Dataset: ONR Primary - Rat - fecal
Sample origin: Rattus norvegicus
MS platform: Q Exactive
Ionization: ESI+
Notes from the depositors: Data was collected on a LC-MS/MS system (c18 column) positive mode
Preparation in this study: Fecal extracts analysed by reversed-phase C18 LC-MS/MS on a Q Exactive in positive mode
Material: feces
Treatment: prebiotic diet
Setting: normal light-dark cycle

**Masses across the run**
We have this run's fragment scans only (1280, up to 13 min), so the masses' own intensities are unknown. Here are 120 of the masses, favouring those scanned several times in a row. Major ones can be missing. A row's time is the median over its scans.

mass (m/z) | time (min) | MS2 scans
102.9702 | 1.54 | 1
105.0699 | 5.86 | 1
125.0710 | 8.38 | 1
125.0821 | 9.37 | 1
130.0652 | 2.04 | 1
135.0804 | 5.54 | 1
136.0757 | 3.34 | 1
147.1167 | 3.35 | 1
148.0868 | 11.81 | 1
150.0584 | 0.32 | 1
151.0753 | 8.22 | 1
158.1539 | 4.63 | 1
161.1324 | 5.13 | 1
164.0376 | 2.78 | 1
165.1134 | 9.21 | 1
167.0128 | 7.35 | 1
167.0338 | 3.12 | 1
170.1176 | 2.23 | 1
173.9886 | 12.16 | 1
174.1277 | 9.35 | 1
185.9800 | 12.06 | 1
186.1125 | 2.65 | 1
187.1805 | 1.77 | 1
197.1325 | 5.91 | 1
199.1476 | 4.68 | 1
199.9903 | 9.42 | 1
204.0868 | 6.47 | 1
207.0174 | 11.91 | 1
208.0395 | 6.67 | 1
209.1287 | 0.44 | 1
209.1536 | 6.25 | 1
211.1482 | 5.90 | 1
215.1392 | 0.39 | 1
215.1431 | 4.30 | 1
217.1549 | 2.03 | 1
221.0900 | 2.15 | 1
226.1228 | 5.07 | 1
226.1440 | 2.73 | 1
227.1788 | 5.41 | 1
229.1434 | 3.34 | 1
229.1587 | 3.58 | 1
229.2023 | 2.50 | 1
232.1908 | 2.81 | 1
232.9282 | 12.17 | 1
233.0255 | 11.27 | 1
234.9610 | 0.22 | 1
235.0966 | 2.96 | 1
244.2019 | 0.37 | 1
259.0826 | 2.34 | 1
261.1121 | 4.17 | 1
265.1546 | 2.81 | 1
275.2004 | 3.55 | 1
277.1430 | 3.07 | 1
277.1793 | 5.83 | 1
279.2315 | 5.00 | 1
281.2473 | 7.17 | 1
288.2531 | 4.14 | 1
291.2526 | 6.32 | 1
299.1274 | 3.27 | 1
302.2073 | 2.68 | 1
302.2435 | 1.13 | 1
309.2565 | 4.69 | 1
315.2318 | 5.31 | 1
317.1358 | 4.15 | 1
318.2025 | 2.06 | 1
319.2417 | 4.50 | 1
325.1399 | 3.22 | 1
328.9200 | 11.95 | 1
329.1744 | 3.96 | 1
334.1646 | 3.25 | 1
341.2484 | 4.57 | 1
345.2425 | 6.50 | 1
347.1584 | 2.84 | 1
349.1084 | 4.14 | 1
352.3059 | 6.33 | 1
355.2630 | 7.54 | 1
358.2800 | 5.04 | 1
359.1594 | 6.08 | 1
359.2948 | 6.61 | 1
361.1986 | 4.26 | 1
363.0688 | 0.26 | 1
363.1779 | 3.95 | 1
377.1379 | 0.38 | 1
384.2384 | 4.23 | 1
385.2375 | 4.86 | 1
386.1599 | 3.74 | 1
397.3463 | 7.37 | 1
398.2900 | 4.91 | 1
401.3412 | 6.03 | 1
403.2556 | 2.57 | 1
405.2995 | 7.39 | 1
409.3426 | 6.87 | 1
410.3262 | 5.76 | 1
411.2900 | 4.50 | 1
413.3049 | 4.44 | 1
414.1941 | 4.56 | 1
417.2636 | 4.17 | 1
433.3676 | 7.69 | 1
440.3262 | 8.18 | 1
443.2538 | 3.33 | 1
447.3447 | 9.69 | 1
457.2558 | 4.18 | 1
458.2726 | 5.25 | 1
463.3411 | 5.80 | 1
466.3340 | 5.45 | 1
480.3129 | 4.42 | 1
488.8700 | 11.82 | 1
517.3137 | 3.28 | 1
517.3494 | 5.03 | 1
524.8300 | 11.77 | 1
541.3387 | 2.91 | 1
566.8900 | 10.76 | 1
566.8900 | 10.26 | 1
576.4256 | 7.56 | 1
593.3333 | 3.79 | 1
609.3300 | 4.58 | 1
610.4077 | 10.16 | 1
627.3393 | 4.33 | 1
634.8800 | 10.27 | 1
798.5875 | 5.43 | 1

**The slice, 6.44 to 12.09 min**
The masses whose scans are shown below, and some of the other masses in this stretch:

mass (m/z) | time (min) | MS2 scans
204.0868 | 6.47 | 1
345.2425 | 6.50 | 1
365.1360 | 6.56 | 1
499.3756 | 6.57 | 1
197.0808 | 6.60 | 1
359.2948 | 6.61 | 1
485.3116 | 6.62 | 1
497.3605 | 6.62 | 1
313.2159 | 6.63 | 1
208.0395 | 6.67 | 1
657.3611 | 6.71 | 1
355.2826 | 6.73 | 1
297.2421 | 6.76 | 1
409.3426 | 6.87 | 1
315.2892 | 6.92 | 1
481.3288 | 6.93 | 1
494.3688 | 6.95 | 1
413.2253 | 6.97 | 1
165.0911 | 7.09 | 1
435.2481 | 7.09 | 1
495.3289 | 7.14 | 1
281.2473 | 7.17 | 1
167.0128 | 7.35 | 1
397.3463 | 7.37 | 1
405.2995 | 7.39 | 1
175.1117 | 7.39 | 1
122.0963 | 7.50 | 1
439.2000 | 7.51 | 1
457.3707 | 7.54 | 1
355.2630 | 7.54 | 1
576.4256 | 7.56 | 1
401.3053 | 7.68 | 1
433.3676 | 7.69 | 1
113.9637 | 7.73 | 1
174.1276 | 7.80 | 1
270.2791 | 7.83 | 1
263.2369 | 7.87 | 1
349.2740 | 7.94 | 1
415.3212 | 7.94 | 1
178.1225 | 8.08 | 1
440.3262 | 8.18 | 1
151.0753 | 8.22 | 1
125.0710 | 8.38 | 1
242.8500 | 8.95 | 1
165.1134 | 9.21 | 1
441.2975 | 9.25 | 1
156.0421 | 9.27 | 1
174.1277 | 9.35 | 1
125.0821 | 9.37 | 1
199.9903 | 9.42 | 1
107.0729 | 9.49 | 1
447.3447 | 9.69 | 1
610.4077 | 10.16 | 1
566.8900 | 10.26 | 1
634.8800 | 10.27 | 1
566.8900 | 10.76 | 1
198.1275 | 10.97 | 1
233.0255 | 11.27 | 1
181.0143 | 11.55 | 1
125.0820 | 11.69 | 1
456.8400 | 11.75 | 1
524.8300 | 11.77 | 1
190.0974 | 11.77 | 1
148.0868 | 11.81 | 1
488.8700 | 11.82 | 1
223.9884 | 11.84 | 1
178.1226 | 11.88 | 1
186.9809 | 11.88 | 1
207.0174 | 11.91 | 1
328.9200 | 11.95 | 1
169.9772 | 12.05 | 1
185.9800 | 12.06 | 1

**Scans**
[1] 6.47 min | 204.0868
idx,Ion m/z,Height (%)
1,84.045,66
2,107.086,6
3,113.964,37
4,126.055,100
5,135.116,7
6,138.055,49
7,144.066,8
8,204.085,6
Likely N-acetylglucosamine, CC(=O)NC1C(O)OC(CO)C(O)C1O or a close isomer (C8H15NO6, [M+H-H2O]+). Confidence 0.76. Likely class: Organooxygen compounds.
Peak formulas, by exact mass:
- 84.045 = C4H6NO+
- 126.055 = C6H8NO2+
- 138.055 = C7H8NO2+
- 144.066 = C6H10NO3+
- 204.085 = precursor
Structure candidates for C8H15NO6 [M+H-H2O]+, most likely first:
- N-acetylglucosamine, CC(=O)NC1C(O)OC(CO)C(O)C1O 0.44
- N-Acetyl-D-Mannosamine, CC(=O)NC(C=O)C(O)C(O)C(O)CO 0.05
- not listed 0.51

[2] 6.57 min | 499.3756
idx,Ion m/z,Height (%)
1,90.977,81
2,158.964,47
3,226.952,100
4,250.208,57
Best ion formula, uncertain: C30H52NaO4+.

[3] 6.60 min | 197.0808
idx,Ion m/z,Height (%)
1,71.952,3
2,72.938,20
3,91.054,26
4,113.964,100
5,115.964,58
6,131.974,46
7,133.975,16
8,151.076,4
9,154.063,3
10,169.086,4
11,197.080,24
Best ion formula, uncertain: C10H13O4+. A better scan would help confirm this. Some main peaks are unassigned, so the spectrum may be mixed.

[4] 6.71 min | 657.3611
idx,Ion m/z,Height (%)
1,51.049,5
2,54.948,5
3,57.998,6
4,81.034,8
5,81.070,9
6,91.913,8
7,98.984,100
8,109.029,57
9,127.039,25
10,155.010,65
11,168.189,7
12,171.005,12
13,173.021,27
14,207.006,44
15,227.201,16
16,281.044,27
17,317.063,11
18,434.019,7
Formula candidates: C30H58O13P+ 0.31; C35H54NaO10+ 0.21. By mass alone: 109.029 C6H5O2+, 81.070 C6H9+, 81.034 C5H5O+.

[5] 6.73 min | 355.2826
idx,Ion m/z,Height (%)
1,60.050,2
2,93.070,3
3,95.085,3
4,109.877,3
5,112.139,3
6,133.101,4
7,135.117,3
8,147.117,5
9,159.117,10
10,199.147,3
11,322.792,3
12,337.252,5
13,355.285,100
Best ion formula, uncertain: C21H39O4+. A better scan would help confirm this. Confidence 0.60.
Peak formulas, by exact mass:
- 93.070 = C7H9+
- 95.085 = C7H11+
- 133.101 = C10H13+
- 135.117 = C10H15+
- 147.117 = C11H15+
- 159.117 = C12H15+
- 355.285 = precursor

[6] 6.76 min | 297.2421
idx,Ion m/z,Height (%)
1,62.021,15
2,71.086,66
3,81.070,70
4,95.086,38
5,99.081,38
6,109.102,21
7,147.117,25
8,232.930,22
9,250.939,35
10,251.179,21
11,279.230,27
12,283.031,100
Composition C18H33O3+; not identified further. Confidence 0.99.
Peak formulas, by exact mass:
- 71.086 = C5H11+
- 81.070 = C6H9+
- 95.086 = C7H11+
- 99.081 = C6H11O+
- 109.102 = C8H13+
- 147.117 = C11H15+

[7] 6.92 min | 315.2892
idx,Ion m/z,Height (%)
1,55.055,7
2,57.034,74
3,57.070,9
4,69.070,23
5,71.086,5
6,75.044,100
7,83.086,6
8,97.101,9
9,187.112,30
A weak lead: MG O-16:1, C19H38O3, [M+H]+. Confidence 0.57.
Peak formulas, by exact mass:
- 55.055 = C4H7+
- 57.034 = C3H5O+
- 57.070 = C4H9+
- 69.070 = C5H9+
- 71.086 = C5H11+
- 75.044 = C3H7O2+
- 83.086 = C6H11+
- 97.101 = C7H13+

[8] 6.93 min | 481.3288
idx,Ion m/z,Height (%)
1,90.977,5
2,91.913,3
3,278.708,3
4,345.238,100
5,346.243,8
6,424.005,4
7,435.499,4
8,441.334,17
Best ion formula, uncertain: C29H46NaO4+. This ion alone may not settle the call.

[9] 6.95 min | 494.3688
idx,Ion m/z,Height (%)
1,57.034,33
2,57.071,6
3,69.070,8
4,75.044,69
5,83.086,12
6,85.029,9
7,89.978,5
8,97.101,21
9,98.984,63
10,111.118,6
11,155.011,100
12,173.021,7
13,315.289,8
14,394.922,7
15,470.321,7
By mass alone: 111.118 C8H15+, 97.101 C7H13+, 85.029 C4H5O2+, 83.086 C6H11+, 75.044 C3H7O2+, 69.070 C5H9+, 57.071 C4H9+, 57.034 C3H5O+.

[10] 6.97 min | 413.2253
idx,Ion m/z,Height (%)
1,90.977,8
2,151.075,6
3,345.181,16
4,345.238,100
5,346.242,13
Not annotated.

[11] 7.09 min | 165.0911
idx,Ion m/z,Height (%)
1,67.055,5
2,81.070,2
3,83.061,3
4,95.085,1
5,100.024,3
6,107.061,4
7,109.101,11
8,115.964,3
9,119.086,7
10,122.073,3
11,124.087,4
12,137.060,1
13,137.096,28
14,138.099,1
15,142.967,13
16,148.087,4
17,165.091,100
C10H13O2+; most likely C10H12O2 as [M+H]+. No structure assigned. Confidence 0.71.
Peak formulas, by exact mass:
- 67.055 = C5H7+
- 81.070 = C6H9+
- 95.085 = C7H11+
- 109.101 = C8H13+
- 119.086 = C9H11+
- 137.060 = C8H9O2+
- 137.096 = C9H13O+
- 165.091 = precursor
Structure candidates for C10H12O2 [M+H]+, most likely first:
- Duroquinone, CC1=C(C)C(=O)C(C)=C(C)C1=O 0.37
- CC1=C2CCC(C)C=C2OC1=O 0.04
- not listed 0.59

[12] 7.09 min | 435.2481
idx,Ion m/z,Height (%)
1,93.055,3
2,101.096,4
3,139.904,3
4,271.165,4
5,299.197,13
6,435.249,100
Formula candidates: C23H35N2O6+ 0.18. By mass alone: 101.096 C6H13O+, 93.055 C3H9O3+.

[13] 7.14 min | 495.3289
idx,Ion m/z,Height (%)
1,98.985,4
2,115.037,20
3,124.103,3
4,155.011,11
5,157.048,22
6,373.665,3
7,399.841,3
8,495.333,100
Formula candidates: C26H48NaO7+ 0.21.

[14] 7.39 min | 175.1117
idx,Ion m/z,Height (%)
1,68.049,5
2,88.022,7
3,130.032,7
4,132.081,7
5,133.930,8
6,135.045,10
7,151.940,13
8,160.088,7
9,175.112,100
Best ion formula, uncertain: C12H15O+. This ion alone may not settle the call.

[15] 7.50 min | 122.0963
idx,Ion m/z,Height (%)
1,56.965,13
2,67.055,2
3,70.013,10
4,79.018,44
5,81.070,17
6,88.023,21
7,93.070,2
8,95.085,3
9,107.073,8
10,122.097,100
Composition C8H12N+; not identified further.

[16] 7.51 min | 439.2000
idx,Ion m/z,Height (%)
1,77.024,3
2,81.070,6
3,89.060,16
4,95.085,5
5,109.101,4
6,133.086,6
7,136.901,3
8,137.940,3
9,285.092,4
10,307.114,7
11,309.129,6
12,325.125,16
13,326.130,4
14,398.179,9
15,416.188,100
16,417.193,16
By mass alone: 133.086 C6H13O3+, 89.060 C4H9O2+, 81.070 C6H9+. Possible markers: 89.060 (polyethylene glycol unit).

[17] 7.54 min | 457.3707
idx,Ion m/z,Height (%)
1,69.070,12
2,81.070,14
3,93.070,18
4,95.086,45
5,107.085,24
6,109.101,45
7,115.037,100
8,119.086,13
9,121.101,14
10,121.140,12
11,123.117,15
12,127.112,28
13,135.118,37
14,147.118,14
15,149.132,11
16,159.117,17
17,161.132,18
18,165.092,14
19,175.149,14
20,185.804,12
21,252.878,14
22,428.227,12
By mass alone: 165.092 C10H13O2+, 161.132 C12H17+, 159.117 C12H15+, 149.132 C11H17+, 147.118 C11H15+, 135.118 C10H15+, 127.112 C8H15O+, 123.117 C9H15+, 121.101 C9H13+, 119.086 C9H11+, 109.101 C8H13+, 107.085 C8H11+, 95.086 C7H11+, 93.070 C7H9+, 81.070 C6H9+, 69.070 C5H9+.

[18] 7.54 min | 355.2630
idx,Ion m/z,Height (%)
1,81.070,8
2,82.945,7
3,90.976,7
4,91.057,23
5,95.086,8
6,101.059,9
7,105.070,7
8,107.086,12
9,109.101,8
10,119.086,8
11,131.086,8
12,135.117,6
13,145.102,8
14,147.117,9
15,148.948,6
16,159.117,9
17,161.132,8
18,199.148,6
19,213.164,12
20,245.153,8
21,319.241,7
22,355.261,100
Mass differences fit 2 H2O to 319.241. By mass alone: 161.132 C12H17+, 159.117 C12H15+, 147.117 C11H15+, 145.102 C11H13+, 135.117 C10H15+, 131.086 C10H11+, 119.086 C9H11+, 109.101 C8H13+, 107.086 C8H11+, 105.070 C8H9+, 95.086 C7H11+, 81.070 C6H9+.

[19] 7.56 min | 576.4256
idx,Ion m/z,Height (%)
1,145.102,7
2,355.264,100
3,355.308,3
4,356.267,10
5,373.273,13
Best ion formula, uncertain: C34H58NO6+. Confidence 0.57.
Peak formulas, by exact mass:
- 145.102 = C11H13+
- 355.264 = C24H35O2+
- 373.273 = C24H37O3+

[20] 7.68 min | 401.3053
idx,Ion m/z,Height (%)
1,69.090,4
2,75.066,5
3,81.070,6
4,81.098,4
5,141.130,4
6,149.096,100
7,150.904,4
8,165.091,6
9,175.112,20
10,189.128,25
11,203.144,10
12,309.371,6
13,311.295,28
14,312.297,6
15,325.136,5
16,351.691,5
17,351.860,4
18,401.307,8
C26H41O3+; most likely C26H40O3 as [M+H]+. No structure assigned. Confidence 0.71.
Peak formulas, by exact mass:
- 81.070 = C6H9+
- 149.096 = C10H13O+
- 165.091 = C10H13O2+
- 175.112 = C12H15O+
- 189.128 = C13H17O+
- 203.144 = C14H19O+
- 401.307 = precursor

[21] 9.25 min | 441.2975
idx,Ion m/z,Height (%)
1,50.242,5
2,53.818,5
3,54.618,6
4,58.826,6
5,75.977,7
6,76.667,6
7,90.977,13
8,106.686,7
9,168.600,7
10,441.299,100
Best ion formula, uncertain: C26H42NaO4+. A better scan would help confirm this.

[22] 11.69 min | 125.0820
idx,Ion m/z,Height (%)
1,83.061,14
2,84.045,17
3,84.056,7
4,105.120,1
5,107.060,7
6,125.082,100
Composition C5H9N4+; not identified further.

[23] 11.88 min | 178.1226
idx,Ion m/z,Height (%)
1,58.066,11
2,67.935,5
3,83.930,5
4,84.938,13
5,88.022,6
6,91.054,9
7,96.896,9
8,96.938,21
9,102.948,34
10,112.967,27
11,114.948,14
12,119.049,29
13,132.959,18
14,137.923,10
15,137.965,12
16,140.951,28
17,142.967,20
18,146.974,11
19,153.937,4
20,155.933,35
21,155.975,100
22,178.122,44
Best ion formula, uncertain: C11H16NO+. A better scan would help confirm this. Some main peaks are unassigned, so the spectrum may be mixed.

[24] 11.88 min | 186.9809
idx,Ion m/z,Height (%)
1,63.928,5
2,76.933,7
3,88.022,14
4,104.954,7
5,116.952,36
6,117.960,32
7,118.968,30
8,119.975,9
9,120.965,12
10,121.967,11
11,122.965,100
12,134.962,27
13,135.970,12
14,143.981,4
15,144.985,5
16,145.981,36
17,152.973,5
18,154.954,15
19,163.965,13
Likely inorganic or metal-containing ion. Confidence 0.80.

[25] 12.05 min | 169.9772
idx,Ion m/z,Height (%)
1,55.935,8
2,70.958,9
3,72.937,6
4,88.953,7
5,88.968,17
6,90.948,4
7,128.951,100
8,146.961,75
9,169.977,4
Likely inorganic or metal-containing ion. Confidence 0.80.

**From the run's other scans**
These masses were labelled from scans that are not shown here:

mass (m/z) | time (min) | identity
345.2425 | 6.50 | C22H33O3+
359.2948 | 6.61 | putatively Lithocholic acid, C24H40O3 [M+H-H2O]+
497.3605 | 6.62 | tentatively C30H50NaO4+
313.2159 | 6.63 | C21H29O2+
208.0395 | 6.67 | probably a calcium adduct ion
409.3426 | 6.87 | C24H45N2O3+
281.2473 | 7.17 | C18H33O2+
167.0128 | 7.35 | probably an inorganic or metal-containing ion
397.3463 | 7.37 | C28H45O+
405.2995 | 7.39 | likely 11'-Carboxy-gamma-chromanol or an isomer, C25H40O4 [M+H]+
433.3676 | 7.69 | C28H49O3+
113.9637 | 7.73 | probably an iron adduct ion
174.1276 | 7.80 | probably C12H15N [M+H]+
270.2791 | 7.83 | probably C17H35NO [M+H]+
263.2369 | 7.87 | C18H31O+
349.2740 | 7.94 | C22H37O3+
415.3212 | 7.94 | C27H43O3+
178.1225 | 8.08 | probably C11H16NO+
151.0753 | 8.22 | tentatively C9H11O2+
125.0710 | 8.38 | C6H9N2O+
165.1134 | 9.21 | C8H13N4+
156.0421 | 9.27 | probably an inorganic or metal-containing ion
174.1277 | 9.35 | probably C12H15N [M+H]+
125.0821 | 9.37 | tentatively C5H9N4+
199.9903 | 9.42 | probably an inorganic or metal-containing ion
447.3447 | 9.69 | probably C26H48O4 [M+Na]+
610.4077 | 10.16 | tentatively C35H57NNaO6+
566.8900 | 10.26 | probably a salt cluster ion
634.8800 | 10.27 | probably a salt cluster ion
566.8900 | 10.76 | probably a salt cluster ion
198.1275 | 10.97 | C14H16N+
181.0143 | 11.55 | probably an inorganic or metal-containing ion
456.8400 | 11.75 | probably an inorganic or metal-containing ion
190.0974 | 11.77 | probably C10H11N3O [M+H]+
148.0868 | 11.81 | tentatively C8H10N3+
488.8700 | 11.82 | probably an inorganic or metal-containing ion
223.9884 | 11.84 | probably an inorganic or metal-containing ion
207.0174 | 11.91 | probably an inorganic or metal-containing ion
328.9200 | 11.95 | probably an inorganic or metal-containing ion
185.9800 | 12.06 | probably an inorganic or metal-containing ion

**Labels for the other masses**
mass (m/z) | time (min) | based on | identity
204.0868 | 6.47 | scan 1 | likely N-acetylglucosamine or an isomer, C8H15NO6 [M+H-H2O]+
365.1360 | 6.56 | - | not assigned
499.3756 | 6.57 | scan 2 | tentatively C30H52NaO4+
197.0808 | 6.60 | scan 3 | tentatively C10H13O4+ (the spectrum may be mixed)
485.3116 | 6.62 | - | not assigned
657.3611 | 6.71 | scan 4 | not assigned
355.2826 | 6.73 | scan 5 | tentatively C21H39O4+
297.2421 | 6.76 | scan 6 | C18H33O3+
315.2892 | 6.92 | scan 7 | tentatively MG O-16:1, C19H38O3 [M+H]+
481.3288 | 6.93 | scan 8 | tentatively C29H46NaO4+
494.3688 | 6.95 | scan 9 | not assigned
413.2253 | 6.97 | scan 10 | not assigned
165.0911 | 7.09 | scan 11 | probably C10H12O2 [M+H]+
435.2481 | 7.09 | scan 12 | not assigned
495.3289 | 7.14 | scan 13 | not assigned
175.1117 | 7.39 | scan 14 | tentatively C12H15O+
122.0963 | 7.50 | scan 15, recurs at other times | probably C8H12N+ (perhaps background, or a peak's tail)
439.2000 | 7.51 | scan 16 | not assigned
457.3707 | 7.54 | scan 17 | not assigned
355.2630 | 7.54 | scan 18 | not assigned
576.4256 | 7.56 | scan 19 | tentatively C34H58NO6+
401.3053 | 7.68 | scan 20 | probably C26H40O3 [M+H]+
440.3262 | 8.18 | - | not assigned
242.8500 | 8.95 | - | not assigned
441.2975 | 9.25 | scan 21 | tentatively C26H42NaO4+
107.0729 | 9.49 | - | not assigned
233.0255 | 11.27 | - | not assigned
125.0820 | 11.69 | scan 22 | probably C5H9N4+
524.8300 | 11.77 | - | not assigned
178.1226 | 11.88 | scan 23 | tentatively C11H16NO+ (the spectrum may be mixed)
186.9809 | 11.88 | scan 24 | probably an inorganic or metal-containing ion
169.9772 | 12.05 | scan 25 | probably an inorganic or metal-containing ion